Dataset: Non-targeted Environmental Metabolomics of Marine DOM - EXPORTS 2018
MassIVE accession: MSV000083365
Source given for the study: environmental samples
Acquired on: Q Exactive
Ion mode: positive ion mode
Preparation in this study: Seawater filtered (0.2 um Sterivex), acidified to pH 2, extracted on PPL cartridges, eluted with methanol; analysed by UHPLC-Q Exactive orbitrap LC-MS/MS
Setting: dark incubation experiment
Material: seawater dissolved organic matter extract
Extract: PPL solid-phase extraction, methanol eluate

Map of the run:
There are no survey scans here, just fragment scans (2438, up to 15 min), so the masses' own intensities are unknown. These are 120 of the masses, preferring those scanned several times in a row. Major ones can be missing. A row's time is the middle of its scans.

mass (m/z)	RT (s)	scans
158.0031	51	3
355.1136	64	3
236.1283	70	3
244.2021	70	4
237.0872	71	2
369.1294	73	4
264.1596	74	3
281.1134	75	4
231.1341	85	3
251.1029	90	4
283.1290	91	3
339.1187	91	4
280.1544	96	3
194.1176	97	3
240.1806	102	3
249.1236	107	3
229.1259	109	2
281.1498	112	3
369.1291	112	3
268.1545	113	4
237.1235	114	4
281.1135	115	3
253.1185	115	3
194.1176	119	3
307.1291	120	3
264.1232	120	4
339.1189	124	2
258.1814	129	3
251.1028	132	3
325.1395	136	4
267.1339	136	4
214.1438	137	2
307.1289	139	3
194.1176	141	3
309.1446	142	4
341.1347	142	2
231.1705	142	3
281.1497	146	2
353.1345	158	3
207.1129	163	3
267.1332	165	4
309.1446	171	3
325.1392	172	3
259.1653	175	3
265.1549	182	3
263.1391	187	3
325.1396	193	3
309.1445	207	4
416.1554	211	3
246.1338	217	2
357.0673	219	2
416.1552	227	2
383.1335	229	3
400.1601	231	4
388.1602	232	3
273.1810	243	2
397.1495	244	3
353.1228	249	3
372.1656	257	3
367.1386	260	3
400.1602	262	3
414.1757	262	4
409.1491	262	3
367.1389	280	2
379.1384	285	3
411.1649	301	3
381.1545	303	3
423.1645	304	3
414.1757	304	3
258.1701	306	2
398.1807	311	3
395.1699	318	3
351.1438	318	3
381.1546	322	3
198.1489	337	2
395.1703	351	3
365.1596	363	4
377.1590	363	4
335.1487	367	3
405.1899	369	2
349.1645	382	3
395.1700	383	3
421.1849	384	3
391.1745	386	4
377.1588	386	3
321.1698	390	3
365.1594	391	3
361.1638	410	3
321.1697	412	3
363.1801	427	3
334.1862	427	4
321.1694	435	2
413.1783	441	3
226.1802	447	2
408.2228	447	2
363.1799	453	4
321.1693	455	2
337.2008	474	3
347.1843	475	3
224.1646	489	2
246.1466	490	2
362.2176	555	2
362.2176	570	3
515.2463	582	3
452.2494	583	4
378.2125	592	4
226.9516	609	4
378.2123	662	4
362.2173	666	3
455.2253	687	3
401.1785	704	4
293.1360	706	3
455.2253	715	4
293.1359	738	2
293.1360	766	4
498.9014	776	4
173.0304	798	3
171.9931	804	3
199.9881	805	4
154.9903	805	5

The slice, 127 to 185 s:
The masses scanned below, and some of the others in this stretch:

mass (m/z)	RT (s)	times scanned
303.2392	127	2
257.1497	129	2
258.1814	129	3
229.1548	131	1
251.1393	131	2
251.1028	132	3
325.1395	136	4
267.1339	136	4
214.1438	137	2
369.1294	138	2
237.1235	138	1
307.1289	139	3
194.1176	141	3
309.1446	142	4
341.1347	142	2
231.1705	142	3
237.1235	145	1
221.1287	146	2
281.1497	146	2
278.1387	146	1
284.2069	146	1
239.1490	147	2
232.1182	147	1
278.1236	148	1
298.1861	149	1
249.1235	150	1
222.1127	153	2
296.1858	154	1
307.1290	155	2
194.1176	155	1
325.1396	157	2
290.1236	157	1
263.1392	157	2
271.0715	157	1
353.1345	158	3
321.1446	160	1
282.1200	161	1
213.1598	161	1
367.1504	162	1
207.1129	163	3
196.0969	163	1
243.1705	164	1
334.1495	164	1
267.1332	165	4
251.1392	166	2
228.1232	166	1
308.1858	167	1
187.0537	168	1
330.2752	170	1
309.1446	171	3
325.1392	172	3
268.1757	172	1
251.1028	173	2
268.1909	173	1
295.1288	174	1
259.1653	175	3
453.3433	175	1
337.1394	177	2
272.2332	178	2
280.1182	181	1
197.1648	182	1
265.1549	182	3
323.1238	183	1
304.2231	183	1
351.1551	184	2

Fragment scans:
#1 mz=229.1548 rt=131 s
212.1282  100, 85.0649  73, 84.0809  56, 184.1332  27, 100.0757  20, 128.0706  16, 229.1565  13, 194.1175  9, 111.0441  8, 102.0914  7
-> Ion formula C11H21N2O3+; adduct and structure open.
Peak assignments:
229.1565 precursor
212.1282 C11H18NO3+ (NH3 lost)
194.1175 C11H16NO2+ (H2O + NH3 lost)
184.1332 C10H18NO2+ (CH3NO lost)
128.0706 C6H10NO2+ (C5H11NO lost)
111.0441 C6H7O2+ (C5H14N2O lost)
102.0914 C5H12NO+ (C6H9NO2 lost)
100.0757 C5H10NO+ (C6H11NO2 lost)
85.0649 C5H9O+ (C6H12N2O2 lost)
84.0809 C5H10N+ (C6H11NO3 lost)

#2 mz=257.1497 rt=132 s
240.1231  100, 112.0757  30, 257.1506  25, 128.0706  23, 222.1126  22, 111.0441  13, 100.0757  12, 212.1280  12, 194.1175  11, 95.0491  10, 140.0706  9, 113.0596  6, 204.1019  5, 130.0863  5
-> Ion formula C12H21N2O4+; adduct and structure open.
Peak assignments:
257.1506 precursor
240.1231 C12H18NO4+ (NH3 lost)
222.1126 C12H16NO3+ (H2O + NH3 lost)
212.1280 C11H18NO3+ (CH3NO lost)
204.1019 C12H14NO2+ (2 H2O + NH3 lost)
194.1175 C11H16NO2+ (CH5NO2 lost)
140.0706 C7H10NO2+ (C5H11NO2 lost)
130.0863 C6H12NO2+ (C6H9NO2 lost)
128.0706 C6H10NO2+ (C6H11NO2 lost)
113.0596 C6H9O2+ (C6H12N2O2 lost)
112.0757 C6H10NO+ (C6H11NO3 lost)
111.0441 C6H7O2+ (C6H14N2O2 lost)
100.0757 C5H10NO+ (C7H11NO3 lost)
95.0491 C6H7O+ (C6H14N2O3 lost)

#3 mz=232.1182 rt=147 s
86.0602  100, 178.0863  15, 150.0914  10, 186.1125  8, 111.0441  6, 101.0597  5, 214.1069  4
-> Likely formula C10H17NO5 ([M+H]+, ion C10H18NO5+). Likely class: Carboxylic acids and derivatives.
Peak assignments:
214.1069 C10H16NO4+ (H2O lost)
186.1125 C9H16NO3+ (CH2O2 lost)
178.0863 C10H12NO2+ (3 H2O lost)
150.0914 C9H12NO+
111.0441 C6H7O2+ (C4H11NO3 lost)
101.0597 C5H9O2+ (C5H9NO3 lost)
86.0602 C4H8NO+ (C6H10O4 lost)
Possible structures for C10H17NO5 [M+H]+ (probability):
6-(3-carboxypropylamino)-6-oxohexanoic acid, O=C(O)CCCCC(=O)NCCCC(=O)O (in silico), p=15%
none of these, p=85%

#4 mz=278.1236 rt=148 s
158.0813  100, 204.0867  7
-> Likely formula C11H19NO7 ([M+H]+, ion C11H20NO7+). Likely class: Carboxylic acids and derivatives.
Peak assignments:
204.0867 C8H14NO5+ (C3H6O2 lost)
158.0813 C7H12NO3+ (C4H8O4 lost)

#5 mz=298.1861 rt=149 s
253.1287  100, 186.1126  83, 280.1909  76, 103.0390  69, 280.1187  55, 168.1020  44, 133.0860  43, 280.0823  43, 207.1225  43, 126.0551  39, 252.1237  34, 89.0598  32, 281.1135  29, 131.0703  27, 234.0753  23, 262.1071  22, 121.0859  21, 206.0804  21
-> Ion formula C12H28NO7+; adduct and structure open.
Peak assignments:
253.1287 C10H21O7+ (C2H7N lost)
207.1225 C9H19O5+ (C3H9NO2 lost)
186.1126 C9H16NO3+
168.1020 C9H14NO2+
133.0860 C6H13O3+ (C6H15NO4 lost)
131.0703 C6H11O3+
121.0859 C5H13O3+ (C7H15NO4 lost)
103.0390 C4H7O3+
89.0598 C4H9O2+

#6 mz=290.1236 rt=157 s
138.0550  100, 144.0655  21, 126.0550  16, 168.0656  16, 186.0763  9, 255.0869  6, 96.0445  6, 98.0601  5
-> Ion formula C12H20NO7+; adduct and structure open. Likely class: Organooxygen compounds.
Peak assignments:
255.0869 C12H15O6+ (H2O + NH3 lost)
186.0763 C8H12NO4+ (C4H8O3 lost)
168.0656 C8H10NO3+ (C4H10O4 lost)
144.0655 C6H10NO3+ (C6H10O4 lost)
138.0550 C7H8NO2+ (C5H12O5 lost)
126.0550 C6H8NO2+ (C6H12O5 lost)
98.0601 C5H8NO+ (C7H12O6 lost)
96.0445 C5H6NO+ (C7H14O6 lost)

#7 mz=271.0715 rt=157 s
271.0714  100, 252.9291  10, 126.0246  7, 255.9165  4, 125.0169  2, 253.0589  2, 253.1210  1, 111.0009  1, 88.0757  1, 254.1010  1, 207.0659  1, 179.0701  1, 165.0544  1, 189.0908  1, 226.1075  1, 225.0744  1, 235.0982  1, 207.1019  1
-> Fragments with one fitting formula: 88.0757 C4H10NO+.

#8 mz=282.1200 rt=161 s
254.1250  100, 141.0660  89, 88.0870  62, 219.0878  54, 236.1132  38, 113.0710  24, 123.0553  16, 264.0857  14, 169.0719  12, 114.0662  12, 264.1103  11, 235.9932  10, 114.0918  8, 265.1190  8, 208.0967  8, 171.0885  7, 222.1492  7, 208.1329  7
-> Likely formula C11H15N5O4 ([M+H]+, ion C11H16N5O4+).
Peak assignments:
264.1103 C11H14N5O3+ (H2O lost)
264.0857 C11H12N4O4+•
254.1250 C10H16N5O3+ (CO lost)
219.0878 C10H11N4O2+ (CH5NO2 lost)
171.0885 C6H11N4O2+ (C5H5NO2 lost)
169.0719 C6H9N4O2+ (C5H7NO2 lost)
141.0660 C6H9N2O2+ (C5H7N3O2 lost)
123.0553 C6H7N2O+ (C5H9N3O3 lost)
114.0918 C6H12NO+ (C5H4N4O3 lost)
114.0662 C4H8N3O+ (C7H8N2O3 lost)
113.0710 C5H9N2O+ (C6H7N3O3 lost)
88.0870 C3H10N3+ (C8H6N2O4 lost)

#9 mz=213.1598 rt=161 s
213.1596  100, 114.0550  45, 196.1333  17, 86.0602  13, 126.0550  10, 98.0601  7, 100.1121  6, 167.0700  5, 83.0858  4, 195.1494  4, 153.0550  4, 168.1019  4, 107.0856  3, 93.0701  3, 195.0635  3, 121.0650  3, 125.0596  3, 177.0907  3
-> Ion formula C11H21N2O2+; adduct and structure open.
Peak assignments:
213.1596 precursor
196.1333 C11H18NO2+ (NH3 lost)
195.1494 C11H19N2O+ (H2O lost)
168.1019 C9H14NO2+ (C2H7N lost)
126.0550 C6H8NO2+ (C5H13N lost)
125.0596 C7H9O2+ (C4H12N2 lost)
121.0650 C8H9O+
114.0550 C5H8NO2+ (C6H13N lost)
107.0856 C8H11+ (C3H10N2O2 lost)
100.1121 C6H14N+ (C5H7NO2 lost)
98.0601 C5H8NO+ (C6H13NO lost)
93.0701 C7H9+ (C4H12N2O2 lost)
86.0602 C4H8NO+ (C7H13NO lost)
83.0858 C6H11+ (C5H10N2O2 lost)

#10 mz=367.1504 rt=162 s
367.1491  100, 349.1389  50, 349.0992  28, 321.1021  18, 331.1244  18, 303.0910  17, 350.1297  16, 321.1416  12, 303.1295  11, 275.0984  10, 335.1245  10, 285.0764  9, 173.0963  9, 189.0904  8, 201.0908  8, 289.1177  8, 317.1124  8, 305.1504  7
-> Ion formula C17H23N2O7+; adduct and structure open. Another ion of the same compound would help confirm this.
Peak assignments:
367.1491 precursor
349.1389 C17H21N2O6+ (H2O lost)
335.1245 C16H19N2O6+ (CH4O lost)
305.1504 C16H21N2O4+ (CH2O3 lost)
289.1177 C15H17N2O4+ (C2H6O3 lost)
285.0764 C16H13O5+
201.0908 C13H13O2+ (C4H10N2O5 lost)
189.0904 C12H13O2+ (C5H10N2O5 lost)
173.0963 C12H13O+ (C5H10N2O6 lost)

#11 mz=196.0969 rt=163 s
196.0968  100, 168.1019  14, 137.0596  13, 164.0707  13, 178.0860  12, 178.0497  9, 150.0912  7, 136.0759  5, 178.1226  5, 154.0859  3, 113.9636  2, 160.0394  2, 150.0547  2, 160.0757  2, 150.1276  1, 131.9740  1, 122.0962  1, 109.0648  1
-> Ion formula C10H14NO3+; adduct and structure open.
Peak assignments:
196.0968 precursor
178.0860 C10H12NO2+ (H2O lost)
168.1019 C9H14NO2+ (CO lost)
164.0707 C9H10NO2+ (CH4O lost)
160.0757 C10H10NO+ (2 H2O lost)
154.0859 C8H12NO2+ (C2H2O lost)
150.0912 C9H12NO+ (CH2O2 lost)
150.0547 C8H8NO2+ (C2H6O lost)
137.0596 C8H9O2+ (C2H5NO lost)
136.0759 C8H10NO+ (C2H4O2 lost)
122.0962 C8H12N+ (C2H2O3 lost)
109.0648 C7H9O+ (C3H5NO2 lost)

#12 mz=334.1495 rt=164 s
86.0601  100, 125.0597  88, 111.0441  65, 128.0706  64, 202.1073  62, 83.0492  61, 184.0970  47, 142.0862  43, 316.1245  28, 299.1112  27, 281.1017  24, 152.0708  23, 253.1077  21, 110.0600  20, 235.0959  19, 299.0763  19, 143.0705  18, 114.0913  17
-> Ion formula C14H24NO8+; adduct and structure open.
Peak assignments:
281.1017 C14H17O6+ (2 H2O + NH3 lost)
253.1077 C13H17O5+
235.0959 C13H15O4+
202.1073 C9H16NO4+ (C5H8O4 lost)
184.0970 C9H14NO3+ (C5H10O5 lost)
152.0708 C8H10NO2+ (C6H14O6 lost)
143.0705 C7H11O3+ (C7H13NO5 lost)
125.0597 C7H9O2+
111.0441 C6H7O2+
83.0492 C5H7O+

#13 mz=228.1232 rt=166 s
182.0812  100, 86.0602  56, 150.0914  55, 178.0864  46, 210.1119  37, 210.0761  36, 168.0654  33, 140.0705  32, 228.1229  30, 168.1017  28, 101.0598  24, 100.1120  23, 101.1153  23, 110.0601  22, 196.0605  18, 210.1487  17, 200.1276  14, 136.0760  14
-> Ion formula C11H18NO4+; adduct and structure open.
Peak assignments:
228.1229 precursor
210.1119 C11H16NO3+ (H2O lost)
200.1276 C10H18NO3+ (CO lost)
182.0812 C9H12NO3+ (C2H6O lost)
178.0864 C10H12NO2+
168.1017 C9H14NO2+ (C2H4O2 lost)
168.0654 C8H10NO3+ (C3H8O lost)
150.0914 C9H12NO+ (C2H6O3 lost)
140.0705 C7H10NO2+ (C4H8O2 lost)
136.0760 C8H10NO+ (C3H8O3 lost)
110.0601 C6H8NO+ (C5H10O3 lost)
101.0598 C5H9O2+ (C6H9NO2 lost)
100.1120 C6H14N+ (C5H4O4 lost)
86.0602 C4H8NO+ (C7H10O3 lost)

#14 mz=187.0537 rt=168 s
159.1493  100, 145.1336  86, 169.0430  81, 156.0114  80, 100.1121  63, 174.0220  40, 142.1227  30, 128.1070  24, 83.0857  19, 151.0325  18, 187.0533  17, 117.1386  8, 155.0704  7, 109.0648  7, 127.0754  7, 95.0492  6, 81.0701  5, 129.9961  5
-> Best ion formula, uncertain: C7H11N2O2S+. This spectrum alone may not be enough to confirm it. Some main peaks are unassigned, so the spectrum may be mixed.

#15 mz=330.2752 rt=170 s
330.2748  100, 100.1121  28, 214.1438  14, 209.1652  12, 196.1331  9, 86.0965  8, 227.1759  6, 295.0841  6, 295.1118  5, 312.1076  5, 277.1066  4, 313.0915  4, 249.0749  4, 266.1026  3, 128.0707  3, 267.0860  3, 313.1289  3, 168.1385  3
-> Candidate ion formulas, none certain: C17H36N3O3+ 0.62. If right, neutral C17H35N3O3, [M+H]+. Under C17H36N3O3+: assigned product ions: 227.1759 C12H23N2O2+, 214.1438 C11H20NO3+, 168.1385 C10H18NO+, 128.0707 C6H10NO2+, 100.1121 C6H14N+, 86.0965 C5H12N+.

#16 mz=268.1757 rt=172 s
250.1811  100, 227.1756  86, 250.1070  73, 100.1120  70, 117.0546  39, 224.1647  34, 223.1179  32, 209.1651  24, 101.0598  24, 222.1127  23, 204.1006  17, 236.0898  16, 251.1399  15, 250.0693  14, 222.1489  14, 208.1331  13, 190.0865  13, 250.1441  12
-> Ion formula C11H26NO6+; adduct and structure open. This scan alone may not settle the call.

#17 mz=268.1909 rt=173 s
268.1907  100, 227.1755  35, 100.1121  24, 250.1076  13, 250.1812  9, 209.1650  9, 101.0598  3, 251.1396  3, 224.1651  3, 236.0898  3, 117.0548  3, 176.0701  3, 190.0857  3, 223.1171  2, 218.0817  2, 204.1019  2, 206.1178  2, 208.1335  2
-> Best ion formula, uncertain: C15H26NO3+.

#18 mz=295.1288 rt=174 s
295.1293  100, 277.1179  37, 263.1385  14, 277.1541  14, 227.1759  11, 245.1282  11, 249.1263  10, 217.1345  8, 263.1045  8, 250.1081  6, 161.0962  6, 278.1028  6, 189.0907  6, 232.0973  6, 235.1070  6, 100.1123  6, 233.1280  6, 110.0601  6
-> Likely formula C14H18N2O5 ([M+H]+, ion C14H19N2O5+).
Peak assignments:
295.1293 precursor
278.1028 C14H16NO5+ (NH3 lost)
277.1179 C14H17N2O4+ (H2O lost)
250.1081 C13H16NO4+ (CH3NO lost)
235.1070 C12H15N2O3+ (C2H4O2 lost)
233.1280 C13H17N2O2+ (CH2O3 lost)
232.0973 C13H14NO3+ (CH5NO2 lost)
217.1345 C13H17N2O+ (CH2O4 lost)
189.0907 C12H13O2+ (C2H6N2O3 lost)
161.0962 C11H13O+ (C3H6N2O4 lost)
110.0601 C6H8NO+ (C8H11NO4 lost)
100.1123 C6H14N+ (C8H5NO5 lost)
Possible structures for C14H18N2O5 [M+H]+ (probability):
NC(=O)CCC(NC(Cc1ccccc1)C(=O)O)C(=O)O, p=8%
Aspartame, COC(=O)C(Cc1ccccc1)NC(=O)C(N)CC(=O)O, p=5%
none of these, p=87%

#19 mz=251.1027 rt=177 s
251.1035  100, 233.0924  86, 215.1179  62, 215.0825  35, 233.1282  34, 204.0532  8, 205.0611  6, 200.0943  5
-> Best ion formula, uncertain: C12H15N2O4+.
Peak assignments:
251.1035 precursor
233.0924 C12H13N2O3+ (H2O lost)
215.0825 C12H11N2O2+ (2 H2O lost)
205.0611 C10H9N2O3+ (C2H6O lost)

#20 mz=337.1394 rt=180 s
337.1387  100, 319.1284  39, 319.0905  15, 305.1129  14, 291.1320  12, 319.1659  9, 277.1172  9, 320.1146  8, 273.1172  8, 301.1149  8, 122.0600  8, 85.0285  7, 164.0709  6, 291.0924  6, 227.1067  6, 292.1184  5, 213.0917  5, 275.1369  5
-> Best ion formula, uncertain: C16H21N2O6+.
Peak assignments:
337.1387 precursor
319.1284 C16H19N2O5+ (H2O lost)
305.1129 C15H17N2O5+ (CH4O lost)
292.1184 C15H18NO5+ (CH3NO lost)
227.1067 C15H15O2+ (CH6N2O4 lost)
213.0917 C14H13O2+ (C2H8N2O4 lost)
164.0709 C9H10NO2+ (C7H11NO4 lost)
122.0600 C7H8NO+
85.0285 C4H5O2+

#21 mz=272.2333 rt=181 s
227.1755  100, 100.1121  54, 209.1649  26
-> Neutral losses: C2H7N to 227.1755. Candidate ion formulas, none certain: C14H30N3O2+ 0.81. If right, neutral C14H29N3O2, [M+H]+. Under C14H30N3O2+: fragments: 227.1755 C12H23N2O2+, 209.1649 C12H21N2O+, 100.1121 C6H14N+.

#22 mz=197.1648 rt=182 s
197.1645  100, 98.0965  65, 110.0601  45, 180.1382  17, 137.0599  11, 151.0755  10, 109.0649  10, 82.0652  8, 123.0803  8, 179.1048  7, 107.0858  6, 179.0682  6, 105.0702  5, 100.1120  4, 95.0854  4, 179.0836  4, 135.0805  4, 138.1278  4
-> Ion formula C11H21N2O+; adduct and structure open.
Peak assignments:
197.1645 precursor
180.1382 C11H18NO+ (NH3 lost)
138.1278 C9H16N+ (C2H5NO lost)
110.0601 C6H8NO+ (C5H13N lost)
109.0649 C7H9O+ (C4H12N2 lost)
107.0858 C8H11+ (C3H10N2O lost)
105.0702 C8H9+
100.1120 C6H14N+ (C5H7NO lost)
98.0965 C6H12N+ (C5H9NO lost)
95.0854 C7H11+ (C4H10N2O lost)
82.0652 C5H8N+ (C6H13NO lost)

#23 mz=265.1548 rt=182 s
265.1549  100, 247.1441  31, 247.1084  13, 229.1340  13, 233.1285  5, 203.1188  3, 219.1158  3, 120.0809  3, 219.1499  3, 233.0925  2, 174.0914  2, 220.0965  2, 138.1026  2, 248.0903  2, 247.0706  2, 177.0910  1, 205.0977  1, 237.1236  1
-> Ion formula C14H21N2O3+; adduct and structure open.
Peak assignments:
265.1549 precursor
247.1441 C14H19N2O2+ (H2O lost)
237.1236 C12H17N2O3+ (C2H4 lost)
233.1285 C13H17N2O2+ (CH4O lost)
229.1340 C14H17N2O+ (2 H2O lost)
220.0965 C12H14NO3+ (C2H7N lost)
219.1499 C13H19N2O+ (CH2O2 lost)
205.0977 C11H13N2O2+ (C3H8O lost)
203.1188 C12H15N2O+ (C2H6O2 lost)
177.0910 C11H13O2+ (C3H8N2O lost)
174.0914 C11H12NO+ (C3H9NO2 lost)
120.0809 C8H10N+ (C6H11NO3 lost)

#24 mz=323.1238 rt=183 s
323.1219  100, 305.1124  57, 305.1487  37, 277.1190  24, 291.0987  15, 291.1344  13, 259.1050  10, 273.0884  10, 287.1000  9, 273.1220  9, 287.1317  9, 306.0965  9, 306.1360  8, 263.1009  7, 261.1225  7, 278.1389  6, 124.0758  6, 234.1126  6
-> Neutral losses: NH3 to 306.0965, H2O to 305.1124, CH4O to 291.0987, CH2O2 to 277.1190. Fragments with one fitting formula: 124.0758 C7H10NO+.

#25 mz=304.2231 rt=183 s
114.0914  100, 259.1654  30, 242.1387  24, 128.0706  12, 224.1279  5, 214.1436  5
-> Best ion formula, uncertain: C14H30N3O4+.
Peak assignments:
259.1654 C12H23N2O4+ (C2H7N lost)
214.1436 C11H20NO3+ (C3H10N2O lost)
128.0706 C6H10NO2+ (C8H20N2O2 lost)
114.0914 C6H12NO+ (C8H18N2O3 lost)

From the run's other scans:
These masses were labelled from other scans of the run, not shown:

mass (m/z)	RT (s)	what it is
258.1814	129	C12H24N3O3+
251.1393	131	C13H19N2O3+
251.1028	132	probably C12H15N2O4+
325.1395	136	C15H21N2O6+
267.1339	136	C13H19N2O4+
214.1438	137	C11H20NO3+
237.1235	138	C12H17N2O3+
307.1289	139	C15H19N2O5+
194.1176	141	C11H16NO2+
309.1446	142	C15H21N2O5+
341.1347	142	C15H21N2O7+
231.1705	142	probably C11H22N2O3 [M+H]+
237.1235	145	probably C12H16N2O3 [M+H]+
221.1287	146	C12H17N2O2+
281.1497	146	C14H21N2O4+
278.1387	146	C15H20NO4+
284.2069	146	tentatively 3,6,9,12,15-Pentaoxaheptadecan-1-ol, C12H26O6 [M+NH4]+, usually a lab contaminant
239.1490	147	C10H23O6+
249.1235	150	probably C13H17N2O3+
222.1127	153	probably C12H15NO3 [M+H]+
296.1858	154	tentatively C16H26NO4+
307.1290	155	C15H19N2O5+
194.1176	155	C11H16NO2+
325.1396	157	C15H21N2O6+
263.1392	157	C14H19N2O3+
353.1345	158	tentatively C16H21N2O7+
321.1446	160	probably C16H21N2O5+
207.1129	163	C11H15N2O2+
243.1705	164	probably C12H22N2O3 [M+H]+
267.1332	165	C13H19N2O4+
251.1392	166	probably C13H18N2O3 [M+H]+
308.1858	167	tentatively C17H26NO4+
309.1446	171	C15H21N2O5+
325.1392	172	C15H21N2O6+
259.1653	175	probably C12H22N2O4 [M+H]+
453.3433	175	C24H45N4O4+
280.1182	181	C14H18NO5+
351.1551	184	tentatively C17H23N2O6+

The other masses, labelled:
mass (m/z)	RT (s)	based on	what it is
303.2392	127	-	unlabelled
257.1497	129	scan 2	C12H21N2O4+
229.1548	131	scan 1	C11H21N2O3+
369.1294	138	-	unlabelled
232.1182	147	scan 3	probably C10H17NO5 [M+H]+
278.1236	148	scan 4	probably C11H19NO7 [M+H]+
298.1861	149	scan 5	C12H28NO7+
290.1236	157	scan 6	C12H20NO7+
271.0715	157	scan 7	unlabelled
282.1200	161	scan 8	probably C11H15N5O4 [M+H]+
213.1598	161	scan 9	C11H21N2O2+
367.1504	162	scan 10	probably C17H23N2O7+
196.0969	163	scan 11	C10H14NO3+
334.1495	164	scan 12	C14H24NO8+
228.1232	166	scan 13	C11H18NO4+
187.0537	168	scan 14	tentatively C7H11N2O2S+ (the spectrum may be mixed)
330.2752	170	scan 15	unlabelled
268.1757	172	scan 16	probably C11H26NO6+
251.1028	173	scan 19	tentatively C12H15N2O4+
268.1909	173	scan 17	tentatively C15H26NO3+
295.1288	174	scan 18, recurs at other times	probably C14H18N2O5 [M+H]+ (perhaps background, or a peak's tail)
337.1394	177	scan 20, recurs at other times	tentatively C16H21N2O6+ (perhaps background, or a peak's tail)
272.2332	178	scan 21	unlabelled
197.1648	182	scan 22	C11H21N2O+
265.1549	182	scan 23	C14H21N2O3+
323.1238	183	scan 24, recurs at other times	unlabelled (perhaps background, or a peak's tail)
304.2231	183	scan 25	tentatively C14H30N3O4+